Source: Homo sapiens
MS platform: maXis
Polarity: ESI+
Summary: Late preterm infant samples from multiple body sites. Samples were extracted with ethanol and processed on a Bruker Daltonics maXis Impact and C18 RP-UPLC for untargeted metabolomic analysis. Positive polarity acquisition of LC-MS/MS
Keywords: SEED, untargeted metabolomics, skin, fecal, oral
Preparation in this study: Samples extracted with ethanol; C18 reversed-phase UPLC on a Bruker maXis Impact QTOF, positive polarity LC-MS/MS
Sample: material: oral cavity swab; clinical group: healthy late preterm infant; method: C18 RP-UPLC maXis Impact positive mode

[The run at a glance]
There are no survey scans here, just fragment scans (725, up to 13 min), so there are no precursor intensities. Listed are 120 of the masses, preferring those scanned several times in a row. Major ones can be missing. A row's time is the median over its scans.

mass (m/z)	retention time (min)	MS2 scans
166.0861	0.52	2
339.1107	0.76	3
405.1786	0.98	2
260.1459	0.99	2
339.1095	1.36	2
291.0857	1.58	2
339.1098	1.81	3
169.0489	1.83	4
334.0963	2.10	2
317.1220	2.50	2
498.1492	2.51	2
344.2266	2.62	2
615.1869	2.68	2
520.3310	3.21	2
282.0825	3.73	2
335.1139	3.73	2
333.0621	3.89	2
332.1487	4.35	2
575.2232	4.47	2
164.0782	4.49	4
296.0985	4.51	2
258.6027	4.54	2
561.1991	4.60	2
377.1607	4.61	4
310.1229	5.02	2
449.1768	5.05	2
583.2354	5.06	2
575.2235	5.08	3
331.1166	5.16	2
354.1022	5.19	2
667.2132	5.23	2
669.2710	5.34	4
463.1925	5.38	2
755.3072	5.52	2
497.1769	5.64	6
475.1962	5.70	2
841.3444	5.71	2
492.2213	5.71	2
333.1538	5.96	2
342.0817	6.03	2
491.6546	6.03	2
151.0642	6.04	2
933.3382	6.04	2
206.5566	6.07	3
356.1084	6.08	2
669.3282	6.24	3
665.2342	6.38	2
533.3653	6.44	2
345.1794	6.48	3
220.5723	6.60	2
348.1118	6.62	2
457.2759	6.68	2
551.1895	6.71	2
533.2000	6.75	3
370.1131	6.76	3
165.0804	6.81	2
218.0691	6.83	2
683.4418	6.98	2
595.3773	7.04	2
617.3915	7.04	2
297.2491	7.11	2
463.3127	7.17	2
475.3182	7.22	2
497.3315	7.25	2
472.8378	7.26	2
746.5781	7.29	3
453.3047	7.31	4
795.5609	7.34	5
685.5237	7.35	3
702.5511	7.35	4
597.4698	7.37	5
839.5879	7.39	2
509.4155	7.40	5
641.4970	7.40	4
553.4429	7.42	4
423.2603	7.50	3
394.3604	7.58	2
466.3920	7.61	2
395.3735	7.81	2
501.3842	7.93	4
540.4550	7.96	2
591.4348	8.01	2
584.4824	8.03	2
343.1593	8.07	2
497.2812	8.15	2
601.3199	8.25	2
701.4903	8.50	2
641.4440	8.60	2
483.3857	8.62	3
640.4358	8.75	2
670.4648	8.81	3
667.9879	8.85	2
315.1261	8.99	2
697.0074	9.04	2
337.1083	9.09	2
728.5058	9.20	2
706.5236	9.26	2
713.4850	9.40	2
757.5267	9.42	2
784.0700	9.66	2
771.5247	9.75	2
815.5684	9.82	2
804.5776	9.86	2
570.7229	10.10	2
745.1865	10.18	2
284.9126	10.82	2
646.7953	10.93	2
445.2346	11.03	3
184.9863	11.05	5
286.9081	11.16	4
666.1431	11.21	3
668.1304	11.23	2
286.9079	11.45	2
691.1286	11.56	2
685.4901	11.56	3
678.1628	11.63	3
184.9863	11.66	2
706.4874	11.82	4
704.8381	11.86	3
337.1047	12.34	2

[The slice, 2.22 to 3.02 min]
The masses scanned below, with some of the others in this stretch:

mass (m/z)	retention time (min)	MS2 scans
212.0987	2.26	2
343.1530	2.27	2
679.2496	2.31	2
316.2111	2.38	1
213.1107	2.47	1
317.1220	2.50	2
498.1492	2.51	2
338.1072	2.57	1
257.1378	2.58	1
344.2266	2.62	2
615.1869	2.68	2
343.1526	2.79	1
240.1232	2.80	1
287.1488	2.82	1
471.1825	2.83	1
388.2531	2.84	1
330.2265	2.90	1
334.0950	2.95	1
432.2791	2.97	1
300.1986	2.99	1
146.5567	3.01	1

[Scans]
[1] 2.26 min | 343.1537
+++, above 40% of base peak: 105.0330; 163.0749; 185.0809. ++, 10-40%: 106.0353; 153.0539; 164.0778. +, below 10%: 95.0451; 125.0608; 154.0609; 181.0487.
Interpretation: Ion C20H23O5+, likely [M+H]+ of C20H22O5; structure open. Confidence 0.83.

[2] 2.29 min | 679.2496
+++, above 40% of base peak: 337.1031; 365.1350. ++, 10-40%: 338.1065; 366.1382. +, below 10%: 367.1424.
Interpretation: Formula candidates: C29H43O18+ 0.14.

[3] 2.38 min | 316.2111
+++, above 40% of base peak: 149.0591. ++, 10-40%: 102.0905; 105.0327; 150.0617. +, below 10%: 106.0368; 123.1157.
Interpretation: Ion C16H30NO5+, likely [M+H]+ of C16H29NO5; structure open. A better scan would help confirm this. Confidence 0.83.
Structure candidates for C16H29NO5 [M+H]+, most likely first:
  COC(=O)CCC(=O)OCCN1C(C)(C)CC(O)CC1(C)C (9%)
  CC1(C)CC(OC(=O)CCCC(=O)O)CC(C)(C)N1CCO (in silico) (3%)
  other (88%)

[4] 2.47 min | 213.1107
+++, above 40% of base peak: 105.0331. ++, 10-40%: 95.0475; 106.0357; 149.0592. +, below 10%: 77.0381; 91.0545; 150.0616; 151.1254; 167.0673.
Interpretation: Ion C11H17O4+, likely [M+H]+ of C11H16O4; structure open. A better scan would help confirm this. Confidence 0.79.
Structure candidates for C11H16O4 [M+H]+, most likely first:
  4-(3-hydroxypropyl)-2,6-dimethoxyphenol, COc1cc(CCCO)cc(OC)c1O (10%)
  2-[2-hydroxyethoxy(phenyl)methoxy]ethanol, OCCOC(OCCO)c1ccccc1 (3%)
  other (87%)

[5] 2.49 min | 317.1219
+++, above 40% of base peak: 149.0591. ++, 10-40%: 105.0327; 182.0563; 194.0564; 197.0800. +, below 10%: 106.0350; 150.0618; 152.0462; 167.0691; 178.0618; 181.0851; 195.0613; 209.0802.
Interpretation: Ion formula probably C14H21O8+. The call may need more than this one scan. Confidence 0.53.

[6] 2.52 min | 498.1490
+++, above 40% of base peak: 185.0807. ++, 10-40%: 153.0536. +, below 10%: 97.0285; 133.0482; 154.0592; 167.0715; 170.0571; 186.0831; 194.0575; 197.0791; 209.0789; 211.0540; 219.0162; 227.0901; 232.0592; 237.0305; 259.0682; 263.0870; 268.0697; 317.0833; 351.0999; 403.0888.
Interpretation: Ion formula probably C19H29N3NaO9S+. Another ion of the same compound would help confirm this. Confidence 0.76.

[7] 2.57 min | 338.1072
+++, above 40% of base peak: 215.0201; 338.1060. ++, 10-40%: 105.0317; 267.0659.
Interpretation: Ion formula probably C18H18NaO5+. The selected precursor is its M+1 isotope peak.

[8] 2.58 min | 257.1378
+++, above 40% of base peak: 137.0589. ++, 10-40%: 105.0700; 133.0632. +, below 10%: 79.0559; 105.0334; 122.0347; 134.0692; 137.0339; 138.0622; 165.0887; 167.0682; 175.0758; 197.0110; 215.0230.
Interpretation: Fragments: 175.0758 C11H11O2+, 165.0887 C10H13O2+, 137.0589 C8H9O2+, 133.0632 C9H9O+, 105.0700 C8H9+, 105.0334 C7H5O+. [M+H]+ of C13H20O5; best candidate, uncertain: 2-[4-(3-Hydroxypropyl)-2-methoxyphenoxy]-1,3-propanediol, COc1cc(CCCO)ccc1OC(CO)CO. Confidence 0.62.
Structure candidates for C13H20O5 [M+H]+, most likely first:
  2-[4-(3-Hydroxypropyl)-2-methoxyphenoxy]-1,3-propanediol, COc1cc(CCCO)ccc1OC(CO)CO (62%)
  other (38%)

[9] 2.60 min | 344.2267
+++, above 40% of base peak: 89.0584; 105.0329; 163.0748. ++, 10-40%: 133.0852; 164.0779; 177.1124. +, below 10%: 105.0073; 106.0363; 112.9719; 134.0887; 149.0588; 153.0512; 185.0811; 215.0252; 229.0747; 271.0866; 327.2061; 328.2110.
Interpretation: [M+NH4]+ of C14H30O8, probably heptaethylene glycol, OCCOCCOCCOCCOCCOCCOCCO. Confidence 0.88. Class: Organooxygen compounds.
Structure candidates for C14H30O8 [M+NH4]+, most likely first:
  heptaethylene glycol, OCCOCCOCCOCCOCCOCCOCCO (88%)
  other (12%)

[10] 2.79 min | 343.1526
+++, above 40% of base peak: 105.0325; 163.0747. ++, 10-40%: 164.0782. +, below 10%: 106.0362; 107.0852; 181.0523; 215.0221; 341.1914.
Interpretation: Peaks explained: 163.0747 C10H11O2+, 107.0852 C8H11+, 105.0325 C7H5O+. [M+H]+ of C20H22O5; best candidate, uncertain: Di(propylene glycol) dibenzoate, CC(COCC(C)OC(=O)c1ccccc1)OC(=O)c1ccccc1. Confidence 0.60. Class: Benzene and substituted derivatives.
Structure candidates for C20H22O5 [M+H]+, most likely first:
  Di(propylene glycol) dibenzoate, CC(COCC(C)OC(=O)c1ccccc1)OC(=O)c1ccccc1 (60%)
  2-(2-benzoyloxypropoxy)propyl benzoate, CC(COC(=O)c1ccccc1)OCC(C)OC(=O)c1ccccc1 (11%)
  3-(3-benzoyloxypropoxy)propyl benzoate, O=C(OCCCOCCCOC(=O)c1ccccc1)c1ccccc1 (10%)
  2-(1-benzoyloxypropan-2-yloxy)propyl benzoate, CC(COC(=O)c1ccccc1)OC(C)COC(=O)c1ccccc1 (9%)
  other (10%)

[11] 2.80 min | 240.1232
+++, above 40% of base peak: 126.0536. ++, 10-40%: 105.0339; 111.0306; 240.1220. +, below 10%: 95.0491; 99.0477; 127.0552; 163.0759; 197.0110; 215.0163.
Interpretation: Assigned product ions: 163.0759 C10H11O2+, 126.0536 C6H8NO2+, 105.0339 C7H5O+, 95.0491 C6H7O+. Ion formula probably C12H18NO4+. Confidence 0.62.

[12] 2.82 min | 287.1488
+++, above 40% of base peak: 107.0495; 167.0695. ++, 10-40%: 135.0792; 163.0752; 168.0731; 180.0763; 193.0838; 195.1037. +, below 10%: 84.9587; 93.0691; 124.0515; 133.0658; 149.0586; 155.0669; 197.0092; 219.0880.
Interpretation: Assigned ions: 167.0695 C9H11O3+, 135.0792 C9H11O+, 107.0495 C7H7O+. [M+H]+ of C14H22O6; best candidate, uncertain: COc1cc(CCCO)cc(OC)c1OC(CO)CO. Confidence 0.64. Class: Benzene and substituted derivatives.
Structure candidates for C14H22O6 [M+H]+, most likely first:
  COc1cc(CCCO)cc(OC)c1OC(CO)CO (64%)
  other (36%)

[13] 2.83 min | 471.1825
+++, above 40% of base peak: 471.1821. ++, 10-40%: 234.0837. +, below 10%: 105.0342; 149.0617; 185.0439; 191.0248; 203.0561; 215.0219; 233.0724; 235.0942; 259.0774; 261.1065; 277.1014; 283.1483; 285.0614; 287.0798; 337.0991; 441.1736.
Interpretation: Ion C20H32NaO11+, likely [M+Na]+ of C20H32O11; structure open. A better scan would help confirm this. Confidence 0.87.
Structure candidates for C20H32O11 [M+Na]+, most likely first:
  COc1cc(OC(CO)COC2OC(CO)C(O)C(O)C2O)c(OC)cc1CCCO (25%)
  COc1cc(CCCO)cc(OC)c1OC(CO)COC1OC(CO)C(O)C(O)C1O (in silico) (11%)
  other (64%)

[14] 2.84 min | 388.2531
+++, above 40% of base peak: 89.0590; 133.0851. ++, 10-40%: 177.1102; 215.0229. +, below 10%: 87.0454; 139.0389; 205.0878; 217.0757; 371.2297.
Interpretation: [M+NH4]+ of C16H34O9, probably Octaethylene glycol, OCCOCCOCCOCCOCCOCCOCCOCCO. Confidence 0.88. Class: Organooxygen compounds.
Structure candidates for C16H34O9 [M+NH4]+, most likely first:
  Octaethylene glycol, OCCOCCOCCOCCOCCOCCOCCOCCO (88%)
  other (12%)

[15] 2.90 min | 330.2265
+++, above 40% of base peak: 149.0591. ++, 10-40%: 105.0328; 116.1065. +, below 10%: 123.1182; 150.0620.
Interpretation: Ion formula probably C17H32NO5+. The call may need more than this one scan. Confidence 0.52.

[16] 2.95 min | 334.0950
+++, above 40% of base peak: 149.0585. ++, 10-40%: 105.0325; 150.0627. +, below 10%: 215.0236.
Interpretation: No annotation.

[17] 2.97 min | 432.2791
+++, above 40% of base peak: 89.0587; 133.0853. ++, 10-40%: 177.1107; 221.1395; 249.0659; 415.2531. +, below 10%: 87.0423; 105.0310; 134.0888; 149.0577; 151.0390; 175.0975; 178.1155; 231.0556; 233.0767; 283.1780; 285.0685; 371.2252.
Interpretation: Peaks explained: 133.0853 C6H13O3+, 89.0587 C4H9O2+. [M+NH4]+ of C18H38O10, probably Nonaethylene glycol, OCCOCCOCCOCCOCCOCCOCCOCCOCCO. Confidence 0.86. Class: Organooxygen compounds.
Structure candidates for C18H38O10 [M+NH4]+, most likely first:
  Nonaethylene glycol, OCCOCCOCCOCCOCCOCCOCCOCCOCCO (86%)
  other (14%)

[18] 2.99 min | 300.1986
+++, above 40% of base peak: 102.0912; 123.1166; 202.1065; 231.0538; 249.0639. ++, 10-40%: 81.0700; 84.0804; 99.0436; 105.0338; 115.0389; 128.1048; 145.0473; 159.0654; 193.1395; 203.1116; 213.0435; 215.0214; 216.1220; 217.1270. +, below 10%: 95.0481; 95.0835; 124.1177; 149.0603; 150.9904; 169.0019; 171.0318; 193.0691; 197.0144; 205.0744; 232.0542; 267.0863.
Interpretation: Likely magnesium adduct ion: MgC12H31NO4Na+. Confidence 0.56.

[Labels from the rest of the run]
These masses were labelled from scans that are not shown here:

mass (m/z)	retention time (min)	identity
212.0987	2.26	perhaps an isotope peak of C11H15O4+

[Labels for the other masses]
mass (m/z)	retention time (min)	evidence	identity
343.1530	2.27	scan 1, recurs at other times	probably C20H22O5 [M+H]+ (perhaps background, or a peak's tail)
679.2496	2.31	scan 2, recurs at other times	no label (perhaps background, or a peak's tail)
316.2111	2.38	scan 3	probably C16H29NO5 [M+H]+
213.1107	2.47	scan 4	probably C11H16O4 [M+H]+
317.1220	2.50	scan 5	tentatively C14H21O8+
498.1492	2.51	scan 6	tentatively C19H29N3NaO9S+
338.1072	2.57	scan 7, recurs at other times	perhaps an isotope peak of C18H18NaO5+ (perhaps background, or a peak's tail)
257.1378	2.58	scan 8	tentatively 2-[4-(3-Hydroxypropyl)-2-methoxyphenoxy]-1,3-propanediol, C13H20O5 [M+H]+
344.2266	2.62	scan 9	likely heptaethylene glycol, C14H30O8 [M+NH4]+, usually a lab contaminant
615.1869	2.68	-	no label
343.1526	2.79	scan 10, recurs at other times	tentatively Di(propylene glycol) dibenzoate, C20H22O5 [M+H]+, usually a lab contaminant (perhaps background, or a peak's tail)
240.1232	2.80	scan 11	tentatively C12H18NO4+
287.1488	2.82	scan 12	tentatively COc1cc(CCCO)cc(OC)c1OC(CO)CO, C14H22O6 [M+H]+
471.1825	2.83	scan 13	probably C20H32O11 [M+Na]+
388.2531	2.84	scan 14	likely Octaethylene glycol, C16H34O9 [M+NH4]+, usually a lab contaminant
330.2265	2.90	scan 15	tentatively C17H32NO5+
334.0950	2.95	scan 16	no label
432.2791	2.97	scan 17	likely Nonaethylene glycol, C18H38O10 [M+NH4]+, usually a lab contaminant
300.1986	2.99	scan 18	probably a magnesium adduct ion
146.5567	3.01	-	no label